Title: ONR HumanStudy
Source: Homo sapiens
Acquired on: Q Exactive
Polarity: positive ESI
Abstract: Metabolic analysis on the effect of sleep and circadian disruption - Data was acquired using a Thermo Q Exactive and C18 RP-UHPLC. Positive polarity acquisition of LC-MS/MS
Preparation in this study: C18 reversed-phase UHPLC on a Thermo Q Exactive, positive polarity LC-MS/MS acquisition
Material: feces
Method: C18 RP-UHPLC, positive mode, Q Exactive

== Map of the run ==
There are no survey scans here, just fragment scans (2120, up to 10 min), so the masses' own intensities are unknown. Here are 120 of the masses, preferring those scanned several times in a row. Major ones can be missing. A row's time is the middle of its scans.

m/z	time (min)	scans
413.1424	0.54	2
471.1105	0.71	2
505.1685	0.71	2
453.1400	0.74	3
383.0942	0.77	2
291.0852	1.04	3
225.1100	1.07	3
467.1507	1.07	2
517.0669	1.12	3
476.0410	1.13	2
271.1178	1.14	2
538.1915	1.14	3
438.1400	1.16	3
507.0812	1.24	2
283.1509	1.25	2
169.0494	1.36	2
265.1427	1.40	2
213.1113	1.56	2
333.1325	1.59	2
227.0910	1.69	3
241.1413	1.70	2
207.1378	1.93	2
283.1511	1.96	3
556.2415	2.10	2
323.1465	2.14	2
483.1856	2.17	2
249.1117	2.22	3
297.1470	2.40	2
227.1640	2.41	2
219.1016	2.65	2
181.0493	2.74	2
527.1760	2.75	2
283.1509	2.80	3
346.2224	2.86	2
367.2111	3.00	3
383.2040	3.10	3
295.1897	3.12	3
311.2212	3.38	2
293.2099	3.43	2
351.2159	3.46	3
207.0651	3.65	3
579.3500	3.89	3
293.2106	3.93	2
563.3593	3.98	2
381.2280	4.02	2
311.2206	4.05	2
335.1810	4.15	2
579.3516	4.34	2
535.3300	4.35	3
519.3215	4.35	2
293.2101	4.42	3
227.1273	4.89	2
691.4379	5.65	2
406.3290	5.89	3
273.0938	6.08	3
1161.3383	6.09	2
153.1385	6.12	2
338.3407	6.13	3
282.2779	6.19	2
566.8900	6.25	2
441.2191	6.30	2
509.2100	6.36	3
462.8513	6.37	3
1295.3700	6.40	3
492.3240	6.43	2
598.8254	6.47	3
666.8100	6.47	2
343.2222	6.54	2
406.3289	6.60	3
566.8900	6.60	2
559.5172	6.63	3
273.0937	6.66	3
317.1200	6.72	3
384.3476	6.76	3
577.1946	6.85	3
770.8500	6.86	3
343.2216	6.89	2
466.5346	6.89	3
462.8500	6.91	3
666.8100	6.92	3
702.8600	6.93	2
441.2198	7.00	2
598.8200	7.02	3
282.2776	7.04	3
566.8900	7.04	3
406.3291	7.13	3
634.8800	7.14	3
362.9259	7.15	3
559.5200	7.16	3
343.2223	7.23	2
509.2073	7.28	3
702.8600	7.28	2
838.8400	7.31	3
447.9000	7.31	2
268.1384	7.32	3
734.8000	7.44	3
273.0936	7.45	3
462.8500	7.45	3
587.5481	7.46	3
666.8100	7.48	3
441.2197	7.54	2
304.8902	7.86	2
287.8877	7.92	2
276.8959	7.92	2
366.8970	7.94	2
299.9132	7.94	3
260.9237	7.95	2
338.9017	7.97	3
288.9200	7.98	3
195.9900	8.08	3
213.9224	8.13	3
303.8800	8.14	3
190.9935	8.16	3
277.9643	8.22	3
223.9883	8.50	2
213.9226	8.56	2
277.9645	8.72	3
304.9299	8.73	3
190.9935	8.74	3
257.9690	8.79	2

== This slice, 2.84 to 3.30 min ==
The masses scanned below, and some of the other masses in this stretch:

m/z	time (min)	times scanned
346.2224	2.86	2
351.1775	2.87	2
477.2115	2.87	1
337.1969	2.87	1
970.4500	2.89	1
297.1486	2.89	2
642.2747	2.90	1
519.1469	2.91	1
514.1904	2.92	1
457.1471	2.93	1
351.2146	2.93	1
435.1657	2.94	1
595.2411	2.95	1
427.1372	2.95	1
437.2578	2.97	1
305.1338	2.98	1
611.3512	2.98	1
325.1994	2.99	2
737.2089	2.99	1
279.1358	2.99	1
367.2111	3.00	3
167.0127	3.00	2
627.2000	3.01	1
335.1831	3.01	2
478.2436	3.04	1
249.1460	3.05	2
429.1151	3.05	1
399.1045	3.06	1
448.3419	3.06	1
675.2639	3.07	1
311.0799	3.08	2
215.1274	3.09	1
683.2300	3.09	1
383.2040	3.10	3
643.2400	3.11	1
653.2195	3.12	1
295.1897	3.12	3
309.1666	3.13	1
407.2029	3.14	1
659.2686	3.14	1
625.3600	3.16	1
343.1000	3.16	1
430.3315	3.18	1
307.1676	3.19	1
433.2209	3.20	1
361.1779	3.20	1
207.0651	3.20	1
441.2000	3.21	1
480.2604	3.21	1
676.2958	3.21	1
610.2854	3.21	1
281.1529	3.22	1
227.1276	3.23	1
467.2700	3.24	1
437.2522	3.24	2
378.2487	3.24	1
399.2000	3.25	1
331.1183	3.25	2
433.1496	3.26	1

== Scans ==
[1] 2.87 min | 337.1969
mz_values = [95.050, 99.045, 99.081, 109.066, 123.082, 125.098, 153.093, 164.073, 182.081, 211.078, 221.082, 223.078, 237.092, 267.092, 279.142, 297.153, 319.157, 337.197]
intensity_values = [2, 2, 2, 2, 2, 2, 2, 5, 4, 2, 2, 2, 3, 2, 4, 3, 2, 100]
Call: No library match. Formula: undetermined. Low-mass fragments fit 109.066 C7H9O+, 99.081 C6H11O+, 99.045 C5H7O2+, 95.050 C6H7O+.

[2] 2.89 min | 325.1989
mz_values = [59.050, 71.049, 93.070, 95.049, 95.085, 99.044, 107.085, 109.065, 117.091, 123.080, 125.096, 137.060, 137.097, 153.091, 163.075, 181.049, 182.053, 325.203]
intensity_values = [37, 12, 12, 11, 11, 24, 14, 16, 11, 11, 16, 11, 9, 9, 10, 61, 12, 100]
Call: Tentative composition C18H29O5+. This scan alone may not settle the call.
Peaks: 59.050: C3H7O+; 71.049: C4H7O+; 93.070: C7H9+; 95.049: C6H7O+; 95.085: C7H11+; 99.044: C5H7O2+; 107.085: C8H11+; 109.065: C7H9O+; 117.091: C6H13O2+; 123.080: C8H11O+; 125.096: C8H13O+; 137.060: C8H9O2+; 137.097: C9H13O+; 153.091: C9H13O2+; 163.075: C10H11O2+; 181.049: C9H9O4+; 325.203: precursor

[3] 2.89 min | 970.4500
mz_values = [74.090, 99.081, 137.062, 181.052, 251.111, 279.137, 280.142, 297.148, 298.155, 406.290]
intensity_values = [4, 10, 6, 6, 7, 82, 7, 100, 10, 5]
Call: Ion C50H68NO18+, likely [2M+NH4]+ of C25H32O9; structure open. Another ion of the same compound would help confirm this.
Peaks: 99.081: C6H11O+; 251.111: C10H19O7+; 279.137: C19H19O2+; 297.148: C19H21O3+

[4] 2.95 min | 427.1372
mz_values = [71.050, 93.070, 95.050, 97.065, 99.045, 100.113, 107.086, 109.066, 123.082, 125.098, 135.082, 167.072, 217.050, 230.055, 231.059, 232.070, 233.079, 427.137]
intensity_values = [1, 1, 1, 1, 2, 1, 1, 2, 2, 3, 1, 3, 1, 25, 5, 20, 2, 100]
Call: Ion C21H24NaO8+, likely [M+Na]+ of C21H24O8; structure open.
Peaks: 95.050: C6H7O+; 97.065: C6H9O+; 99.045: C5H7O2+; 109.066: C7H9O+; 123.082: C8H11O+; 427.137: precursor
Structure candidates for C21H24O8 [M+Na]+, most likely first: COC(=O)C=Cc1ccc(OC(CO)C(O)c2ccc(O)c(OC)c2)c(OC)c1 7%; armaosigenin, COc1cc(C(O)C(CO)Oc2c(OC)cc(C=CC=O)cc2OC)ccc1O 5%; not listed 88%

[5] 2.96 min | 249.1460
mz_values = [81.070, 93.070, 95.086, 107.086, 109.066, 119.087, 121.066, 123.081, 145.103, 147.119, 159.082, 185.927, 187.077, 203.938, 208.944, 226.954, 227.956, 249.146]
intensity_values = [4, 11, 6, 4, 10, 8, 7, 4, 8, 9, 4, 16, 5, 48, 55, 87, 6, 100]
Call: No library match. Formula: undetermined. Low-mass fragments fit 109.066 C7H9O+, 95.086 C7H11+, 93.070 C7H9+.

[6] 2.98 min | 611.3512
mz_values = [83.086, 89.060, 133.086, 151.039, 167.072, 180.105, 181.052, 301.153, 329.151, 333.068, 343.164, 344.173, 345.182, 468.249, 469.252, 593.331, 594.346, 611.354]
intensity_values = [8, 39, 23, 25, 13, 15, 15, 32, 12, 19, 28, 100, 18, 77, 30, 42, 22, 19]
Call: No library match. Formula: undetermined. Low-mass fragments fit 89.060 C4H9O2+, 83.086 C6H11+. Commonly read as 89.060 (polyethylene glycol unit), though other structures fit.

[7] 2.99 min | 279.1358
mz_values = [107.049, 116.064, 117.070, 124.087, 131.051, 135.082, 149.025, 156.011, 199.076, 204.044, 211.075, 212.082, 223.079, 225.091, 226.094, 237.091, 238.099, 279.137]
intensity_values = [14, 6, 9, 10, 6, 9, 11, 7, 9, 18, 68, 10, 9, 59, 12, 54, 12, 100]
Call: Composition C19H19O2+; not identified further. Possibly formed in the source.
Peaks: 107.049: C7H7O+; 117.070: C9H9+; 199.076: C13H11O2+; 211.075: C14H11O2+; 225.091: C15H13O2+; 237.091: C16H13O2+; 279.137: precursor

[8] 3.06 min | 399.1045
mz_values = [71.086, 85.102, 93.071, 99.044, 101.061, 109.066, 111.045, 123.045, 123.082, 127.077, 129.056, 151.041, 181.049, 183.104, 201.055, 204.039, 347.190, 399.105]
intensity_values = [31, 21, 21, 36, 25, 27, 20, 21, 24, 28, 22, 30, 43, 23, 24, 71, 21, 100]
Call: Ion C19H20NaO8+, likely [M+Na]+ of C19H20O8; structure open.
Peaks: 71.086: C5H11+; 85.102: C6H13+; 93.071: C7H9+; 99.044: C5H7O2+; 101.061: C5H9O2+; 109.066: C7H9O+; 111.045: C6H7O2+; 123.045: C7H7O2+; 123.082: C8H11O+; 181.049: C9H9O4+; 201.055: C12H9O3+; 399.105: precursor

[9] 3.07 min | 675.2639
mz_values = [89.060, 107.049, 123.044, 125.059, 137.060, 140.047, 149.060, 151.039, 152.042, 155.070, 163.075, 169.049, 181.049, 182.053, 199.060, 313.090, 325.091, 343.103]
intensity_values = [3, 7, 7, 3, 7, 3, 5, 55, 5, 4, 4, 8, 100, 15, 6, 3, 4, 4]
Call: Tentatively COc1cc(CC(CO)C(CO)Cc2ccc(OC3OC(COC(=O)c4ccc(O)c(OC)c4)C(O)C(O)C3O)c(OC)c2)ccc1O or a related isomer (C34H42O14, [M+H]+). Likely class: Lignan glycosides.
Peaks: 107.049: C7H7O+; 123.044: C7H7O2+; 137.060: C8H9O2+; 149.060: C9H9O2+; 151.039: C8H7O3+; 163.075: C10H11O2+; 169.049: C8H9O4+; 181.049: C9H9O4+; 199.060: C9H11O5+; 325.091: C15H17O8+

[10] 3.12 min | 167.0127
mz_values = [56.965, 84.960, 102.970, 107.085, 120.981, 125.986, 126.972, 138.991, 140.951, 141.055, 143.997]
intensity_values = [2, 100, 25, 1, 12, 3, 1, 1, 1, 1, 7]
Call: Likely inorganic or metal-containing ion.

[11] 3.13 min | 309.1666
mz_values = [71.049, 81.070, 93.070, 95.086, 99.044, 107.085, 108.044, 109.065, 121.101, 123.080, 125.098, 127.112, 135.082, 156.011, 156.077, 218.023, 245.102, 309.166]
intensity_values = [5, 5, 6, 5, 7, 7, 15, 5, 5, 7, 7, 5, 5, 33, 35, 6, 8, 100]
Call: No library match. Formula: undetermined. Low-mass fragments fit 121.101 C9H13+, 107.085 C8H11+, 95.086 C7H11+, 93.070 C7H9+, 81.070 C6H9+.

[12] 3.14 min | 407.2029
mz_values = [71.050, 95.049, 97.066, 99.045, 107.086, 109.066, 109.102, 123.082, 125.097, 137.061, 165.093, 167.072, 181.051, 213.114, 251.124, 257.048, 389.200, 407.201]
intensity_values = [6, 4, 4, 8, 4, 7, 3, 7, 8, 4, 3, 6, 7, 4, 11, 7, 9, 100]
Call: Ion C20H32NaO7+, likely [M+Na]+ of C20H32O7; structure open. This scan alone may not settle the call.
Peaks: 71.050: C4H7O+; 95.049: C6H7O+; 97.066: C6H9O+; 99.045: C5H7O2+; 107.086: C8H11+; 109.066: C7H9O+; 109.102: C8H13+; 125.097: C8H13O+; 251.124: C12H20NaO4+; 407.201: precursor

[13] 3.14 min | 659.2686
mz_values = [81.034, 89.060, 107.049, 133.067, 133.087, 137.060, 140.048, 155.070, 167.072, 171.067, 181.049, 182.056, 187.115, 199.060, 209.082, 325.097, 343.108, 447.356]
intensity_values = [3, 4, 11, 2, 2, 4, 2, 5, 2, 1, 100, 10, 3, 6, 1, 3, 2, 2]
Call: Composition C34H43O13+; not identified further.
Peaks: 89.060: C4H9O2+; 107.049: C7H7O+; 137.060: C8H9O2+; 155.070: C8H11O3+; 181.049: C9H9O4+; 199.060: C9H11O5+

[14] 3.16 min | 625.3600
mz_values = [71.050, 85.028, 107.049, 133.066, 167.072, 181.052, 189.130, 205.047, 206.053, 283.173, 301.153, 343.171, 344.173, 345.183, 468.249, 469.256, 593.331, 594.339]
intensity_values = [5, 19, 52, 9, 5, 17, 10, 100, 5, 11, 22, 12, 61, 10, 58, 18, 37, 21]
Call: Ion C34H49N4O7+, likely [M+H]+ of C34H48N4O7; structure open. Likely class: Tetrapyrroles and derivatives. This scan alone may not settle the call.
Peaks: 71.050: C4H7O+; 85.028: C4H5O2+; 107.049: C7H7O+; 167.072: C9H11O3+; 301.153: C17H21N2O3+; 343.171: C24H23O2+; 468.249: C26H34N3O5+; 469.256: C28H37O6+; 593.331: C33H45N4O6+

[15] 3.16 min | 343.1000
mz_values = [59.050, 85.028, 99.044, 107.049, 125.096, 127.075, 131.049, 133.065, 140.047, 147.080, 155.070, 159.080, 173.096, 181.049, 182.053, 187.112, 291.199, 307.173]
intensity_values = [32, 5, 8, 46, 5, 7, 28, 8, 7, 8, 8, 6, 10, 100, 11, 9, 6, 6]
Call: Ion C15H19O9+, likely [M+H-H2O]+ of C15H20O10; structure open. This scan alone may not settle the call.
Peaks: 59.050: C3H7O+; 85.028: C4H5O2+; 99.044: C5H7O2+; 107.049: C7H7O+; 125.096: C8H13O+; 127.075: C7H11O2+; 131.049: C9H7O+; 133.065: C9H9O+; 147.080: C10H11O+; 155.070: C8H11O3+; 159.080: C11H11O+; 173.096: C12H13O+; 181.049: C9H9O4+; 187.112: C13H15O+
Structure candidates for C15H20O10 [M+H-H2O]+, most likely first: COc1cc(C(=O)OCC2OC(O)C(O)C(O)C2O)cc(OC)c1O 23%; Benzoic acid + 1O, 2MeO, O-Hex, COc1cc(C(=O)OC2OC(CO)C(O)C(O)C2O)cc(OC)c1O 5%; Glucosyringic acid, COc1cc(C(=O)O)cc(OC)c1OC1OC(CO)C(O)C(O)C1O 3%; not listed 69%

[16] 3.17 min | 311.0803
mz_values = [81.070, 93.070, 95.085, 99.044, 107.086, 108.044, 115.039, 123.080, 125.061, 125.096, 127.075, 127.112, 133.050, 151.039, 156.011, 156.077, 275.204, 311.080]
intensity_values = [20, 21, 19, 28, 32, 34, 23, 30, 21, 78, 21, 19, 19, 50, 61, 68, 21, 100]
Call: Tentatively Sulfadimethoxine, COc1cc(NS(=O)(=O)c2ccc(N)cc2)nc(OC)n1 or a related isomer (C12H14N4O4S, [M+H]+). Likely class: Benzene and substituted derivatives.
Peaks: 81.070: C6H9+; 93.070: C7H9+; 95.085: C7H11+; 99.044: C5H7O2+; 107.086: C8H11+; 108.044: C6H6NO+; 115.039: C5H7O3+; 123.080: C8H11O+; 125.096: C8H13O+; 127.075: C7H11O2+; 151.039: C8H7O3+; 156.011: C6H6NO2S+; 156.077: C6H10N3O2+; 311.080: precursor
Structure candidates for C12H14N4O4S [M+H]+, most likely first: Sulfadimethoxine, COc1cc(NS(=O)(=O)c2ccc(N)cc2)nc(OC)n1 18%; Sulfadoxine, COc1ncnc(NS(=O)(=O)c2ccc(N)cc2)c1OC 8%; sulphamoprine, COc1cc(OC)nc(NS(=O)(=O)c2ccc(N)cc2)n1 6%; not listed 68%

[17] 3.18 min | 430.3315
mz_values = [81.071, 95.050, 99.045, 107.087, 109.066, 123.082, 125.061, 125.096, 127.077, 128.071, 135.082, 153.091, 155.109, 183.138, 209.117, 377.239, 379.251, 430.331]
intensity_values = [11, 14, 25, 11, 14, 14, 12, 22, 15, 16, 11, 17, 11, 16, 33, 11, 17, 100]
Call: Composition C27H44NO3+; not identified further.
Peaks: 81.071: C6H9+; 95.050: C6H7O+; 99.045: C5H7O2+; 107.087: C8H11+; 109.066: C7H9O+; 125.096: C8H13O+; 127.077: C7H11O2+; 128.071: C6H10NO2+; 153.091: C9H13O2+; 183.138: C11H19O2+; 209.117: C12H17O3+; 430.331: precursor

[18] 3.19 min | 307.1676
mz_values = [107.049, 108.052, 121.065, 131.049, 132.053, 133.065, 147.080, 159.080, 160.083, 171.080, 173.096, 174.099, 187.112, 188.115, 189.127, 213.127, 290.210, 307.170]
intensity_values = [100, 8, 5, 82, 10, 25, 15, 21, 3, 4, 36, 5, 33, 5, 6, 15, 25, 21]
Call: Composition C21H23O2+; not identified further.
Peaks: 107.049: C7H7O+; 121.065: C8H9O+; 131.049: C9H7O+; 133.065: C9H9O+; 147.080: C10H11O+; 159.080: C11H11O+; 173.096: C12H13O+; 187.112: C13H15O+; 189.127: C13H17O+; 213.127: C15H17O+; 307.170: precursor

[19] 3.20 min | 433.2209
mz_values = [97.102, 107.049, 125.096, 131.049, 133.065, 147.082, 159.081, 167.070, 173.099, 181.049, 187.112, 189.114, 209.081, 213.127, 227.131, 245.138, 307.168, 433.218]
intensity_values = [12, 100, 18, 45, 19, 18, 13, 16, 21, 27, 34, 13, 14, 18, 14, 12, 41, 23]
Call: Ion C24H33O7+, likely [M+H]+ of C24H32O7; structure open.
Peaks: 97.102: C7H13+; 107.049: C7H7O+; 125.096: C8H13O+; 131.049: C9H7O+; 133.065: C9H9O+; 159.081: C11H11O+; 167.070: C9H11O3+; 181.049: C9H9O4+; 187.112: C13H15O+; 209.081: C11H13O4+; 213.127: C15H17O+; 245.138: C12H21O5+; 307.168: C21H23O2+; 433.218: precursor

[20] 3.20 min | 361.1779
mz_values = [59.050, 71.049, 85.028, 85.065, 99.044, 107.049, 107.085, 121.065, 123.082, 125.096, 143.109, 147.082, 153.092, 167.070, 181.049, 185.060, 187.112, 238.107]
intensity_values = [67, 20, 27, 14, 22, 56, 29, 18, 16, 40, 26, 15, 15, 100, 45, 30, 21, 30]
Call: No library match. Formula: undetermined. Low-mass fragments fit 107.085 C8H11+, 85.028 C4H5O2+, 59.050 C3H7O+.

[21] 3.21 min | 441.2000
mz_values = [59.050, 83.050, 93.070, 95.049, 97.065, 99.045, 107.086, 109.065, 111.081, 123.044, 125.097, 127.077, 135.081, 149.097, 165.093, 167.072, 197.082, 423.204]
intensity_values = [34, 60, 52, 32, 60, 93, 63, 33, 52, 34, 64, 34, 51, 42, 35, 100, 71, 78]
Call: Tentatively Diferuloyl putrescine, COc1cc(C=CC(=O)NCCCCNC(=O)C=Cc2ccc(O)c(OC)c2)ccc1O or a related isomer (C24H28N2O6, [M+H]+). This scan alone may not settle the call.
Peaks: 59.050: C3H7O+; 83.050: C5H7O+; 93.070: C7H9+; 95.049: C6H7O+; 97.065: C6H9O+; 99.045: C5H7O2+; 107.086: C8H11+; 109.065: C7H9O+; 111.081: C7H11O+; 123.044: C7H7O2+; 125.097: C8H13O+; 135.081: C9H11O+; 149.097: C10H13O+; 197.082: C10H13O4+
Structure candidates for C24H28N2O6 [M+H]+, most likely first: Diferuloyl putrescine, COc1cc(C=CC(=O)NCCCCNC(=O)C=Cc2ccc(O)c(OC)c2)ccc1O 27%; COc1ccc(C=CC(=O)NCCCCNC(=O)C=Cc2ccc(OC)c(O)c2)cc1O 5%; not listed 68%

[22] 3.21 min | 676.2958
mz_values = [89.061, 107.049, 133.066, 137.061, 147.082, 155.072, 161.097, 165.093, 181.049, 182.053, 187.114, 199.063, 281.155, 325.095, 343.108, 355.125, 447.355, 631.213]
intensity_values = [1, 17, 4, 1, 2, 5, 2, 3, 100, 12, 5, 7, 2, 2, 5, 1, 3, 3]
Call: Ion C34H46NO13+, likely [M+NH4]+ of C34H42O13; structure open.
Peaks: 107.049: C7H7O+; 181.049: C9H9O4+
Structure candidates for C34H42O13 [M+NH4]+, most likely first: COc1cc(C(=O)OCC2OC(OC(CCc3ccc(O)cc3)CC(O)CCc3ccc(O)cc3)C(O)C(O)C2O)cc(OC)c1O (in silico) 17%; not listed 83%

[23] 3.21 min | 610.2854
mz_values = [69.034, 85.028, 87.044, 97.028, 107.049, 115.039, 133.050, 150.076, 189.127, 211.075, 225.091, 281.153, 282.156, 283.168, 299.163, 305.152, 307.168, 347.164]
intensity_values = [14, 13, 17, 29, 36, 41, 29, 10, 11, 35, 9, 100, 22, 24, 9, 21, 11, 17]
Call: Tentatively Aceroside III, OCC1(O)COC(OCC2OC(OC3CCCCc4ccc(O)c(c4)Oc4ccc(cc4)CC3)C(O)C(O)C2O)C1O or a related isomer (C30H40O12, [M+NH4]+).
Peaks: 69.034: C4H5O+; 85.028: C4H5O2+; 87.044: C4H7O2+; 97.028: C5H5O2+; 107.049: C7H7O+; 115.039: C5H7O3+; 133.050: C5H9O4+; 150.076: C5H12NO4+; 189.127: C13H17O+; 211.075: C14H11O2+; 225.091: C15H13O2+; 281.153: C19H21O2+; 283.168: C19H23O2+; 299.163: C19H23O3+; 305.152: C21H21O2+; 307.168: C21H23O2+
Structure candidates for C30H40O12 [M+NH4]+, most likely first: Aceroside III, OCC1(O)COC(OCC2OC(OC3CCCCc4ccc(O)c(c4)Oc4ccc(cc4)CC3)C(O)C(O)C2O)C1O 34%; OCC1(O)COC(OCC2OC(OC3CCCCc4ccc(O)c(c4)Oc4cccc(c4)CC3)C(O)C(O)C2O)C1O 13%; not listed 53%

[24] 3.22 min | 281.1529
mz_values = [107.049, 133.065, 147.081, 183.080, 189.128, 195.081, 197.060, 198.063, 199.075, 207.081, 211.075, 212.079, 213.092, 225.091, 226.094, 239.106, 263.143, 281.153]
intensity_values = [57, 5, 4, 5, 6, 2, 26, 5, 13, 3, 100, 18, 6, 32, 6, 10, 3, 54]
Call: Ion C19H21O2+, likely [M+H]+ of C19H20O2; structure open.
Peaks: 107.049: C7H7O+; 133.065: C9H9O+; 183.080: C13H11O+; 189.128: C13H17O+; 197.060: C13H9O2+; 199.075: C13H11O2+; 211.075: C14H11O2+; 213.092: C14H13O2+; 225.091: C15H13O2+; 239.106: C16H15O2+; 281.153: precursor
Structure candidates for C19H20O2 [M+H]+, most likely first: Oc1ccc2cc1-c1cc(ccc1O)CCCC=CCC2 (in silico) 7%; Oc1ccc2cc1Oc1ccc(cc1)CCCC=CCC2 4%; not listed 89%

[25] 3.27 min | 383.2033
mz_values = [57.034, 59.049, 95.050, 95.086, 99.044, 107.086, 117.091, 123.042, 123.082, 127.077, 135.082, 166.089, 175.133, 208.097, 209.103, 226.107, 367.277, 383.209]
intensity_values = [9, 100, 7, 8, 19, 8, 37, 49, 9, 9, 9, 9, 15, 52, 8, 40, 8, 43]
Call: Ion C18H32NaO7+, likely [M+Na]+ of C18H32O7; structure open. Another ion of the same compound would help confirm this.
Peaks: 57.034: C3H5O+; 59.049: C3H7O+; 95.050: C6H7O+; 95.086: C7H11+; 99.044: C5H7O2+; 107.086: C8H11+; 117.091: C6H13O2+; 123.042: C5H8NaO2+; 175.133: C9H19O3+

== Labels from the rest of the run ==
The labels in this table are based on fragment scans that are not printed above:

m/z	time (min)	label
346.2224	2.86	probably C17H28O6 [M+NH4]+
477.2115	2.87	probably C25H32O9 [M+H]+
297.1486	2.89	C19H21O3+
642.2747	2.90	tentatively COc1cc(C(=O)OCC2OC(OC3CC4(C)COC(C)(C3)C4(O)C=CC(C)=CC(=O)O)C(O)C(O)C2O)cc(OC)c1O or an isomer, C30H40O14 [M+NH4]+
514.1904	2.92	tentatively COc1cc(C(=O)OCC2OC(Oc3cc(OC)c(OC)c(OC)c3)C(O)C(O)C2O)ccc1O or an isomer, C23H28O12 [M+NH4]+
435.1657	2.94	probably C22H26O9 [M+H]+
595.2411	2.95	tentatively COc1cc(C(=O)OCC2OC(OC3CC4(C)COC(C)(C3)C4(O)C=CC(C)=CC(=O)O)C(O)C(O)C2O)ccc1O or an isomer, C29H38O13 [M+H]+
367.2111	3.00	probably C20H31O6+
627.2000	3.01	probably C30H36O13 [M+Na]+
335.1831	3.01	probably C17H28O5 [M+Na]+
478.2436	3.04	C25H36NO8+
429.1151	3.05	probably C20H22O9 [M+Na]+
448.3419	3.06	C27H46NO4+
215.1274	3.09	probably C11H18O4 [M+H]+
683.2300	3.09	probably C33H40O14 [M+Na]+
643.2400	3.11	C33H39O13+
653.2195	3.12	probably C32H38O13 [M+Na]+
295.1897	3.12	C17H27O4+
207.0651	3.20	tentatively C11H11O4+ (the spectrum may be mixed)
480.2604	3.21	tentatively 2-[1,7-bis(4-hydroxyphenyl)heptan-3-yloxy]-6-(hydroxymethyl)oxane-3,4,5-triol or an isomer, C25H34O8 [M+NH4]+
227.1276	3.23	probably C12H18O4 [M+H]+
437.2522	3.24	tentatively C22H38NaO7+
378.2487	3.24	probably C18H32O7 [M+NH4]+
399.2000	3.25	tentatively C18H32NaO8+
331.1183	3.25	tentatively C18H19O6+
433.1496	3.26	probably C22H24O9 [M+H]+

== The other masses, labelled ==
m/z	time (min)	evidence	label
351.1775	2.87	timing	probably [M+Na]+ of the molecule that gives 346.2224 (C17H28O6)
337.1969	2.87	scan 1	unlabelled
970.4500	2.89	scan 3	probably C25H32O9 [2M+NH4]+
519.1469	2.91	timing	probably [M+Na]+ of the molecule that gives 514.1904 (C23H28O12)
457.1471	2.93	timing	probably [M+Na]+ of the molecule that gives 435.1657 (C22H26O9)
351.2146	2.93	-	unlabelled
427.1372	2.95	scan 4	probably C21H24O8 [M+Na]+
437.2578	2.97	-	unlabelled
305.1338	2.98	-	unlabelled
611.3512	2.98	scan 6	unlabelled
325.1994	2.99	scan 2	tentatively C18H29O5+
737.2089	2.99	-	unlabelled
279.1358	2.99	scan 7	C19H19O2+
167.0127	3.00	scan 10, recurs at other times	probably an inorganic or metal-containing ion (perhaps background, or a peak's tail)
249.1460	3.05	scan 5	unlabelled
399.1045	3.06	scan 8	probably C19H20O8 [M+Na]+
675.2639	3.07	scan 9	tentatively COc1cc(CC(CO)C(CO)Cc2ccc(OC3OC(COC(=O)c4ccc(O)c(OC)c4)C(O)C(O)C3O)c(OC)c2)ccc1O or an isomer, C34H42O14 [M+H]+
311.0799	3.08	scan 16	tentatively Sulfadimethoxine or an isomer, C12H14N4O4S [M+H]+, often an added standard
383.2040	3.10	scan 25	probably C18H32O7 [M+Na]+
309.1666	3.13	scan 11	unlabelled
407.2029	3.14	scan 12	probably C20H32O7 [M+Na]+
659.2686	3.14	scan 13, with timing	probably [M+H]+ of the molecule that gives 676.2958 (C34H42O13)
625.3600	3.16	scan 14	probably C34H48N4O7 [M+H]+
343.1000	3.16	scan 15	probably C15H20O10 [M+H-H2O]+
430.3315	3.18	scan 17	C27H44NO3+
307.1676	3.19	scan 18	C21H23O2+
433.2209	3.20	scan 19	probably C24H32O7 [M+H]+
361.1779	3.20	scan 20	unlabelled
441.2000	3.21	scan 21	tentatively Diferuloyl putrescine or an isomer, C24H28N2O6 [M+H]+
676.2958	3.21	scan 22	probably C34H42O13 [M+NH4]+
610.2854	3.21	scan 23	tentatively Aceroside III or an isomer, C30H40O12 [M+NH4]+
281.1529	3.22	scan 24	probably C19H20O2 [M+H]+
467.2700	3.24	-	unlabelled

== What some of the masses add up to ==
- At 2.86 min, 2 masses probably come from one molecule, C17H28O6: 346.2224 [M+NH4]+ and 351.1775 [M+Na]+.
- At 2.92 min, 2 masses probably come from one molecule, tentatively COc1cc(C(=O)OCC2OC(Oc3cc(OC)c(OC)c(OC)c3)C(O)C(O)C2O)ccc1O or an isomer (C23H28O12): 514.1904 [M+NH4]+ and 519.1469 [M+Na]+.
- At 2.94 min, 2 masses probably come from one molecule, C22H26O9: 435.1657 [M+H]+ and 457.1471 [M+Na]+.
- At 3.21 min, 2 masses probably come from one molecule, C34H42O13: 676.2958 [M+NH4]+ and 659.2686 [M+H]+.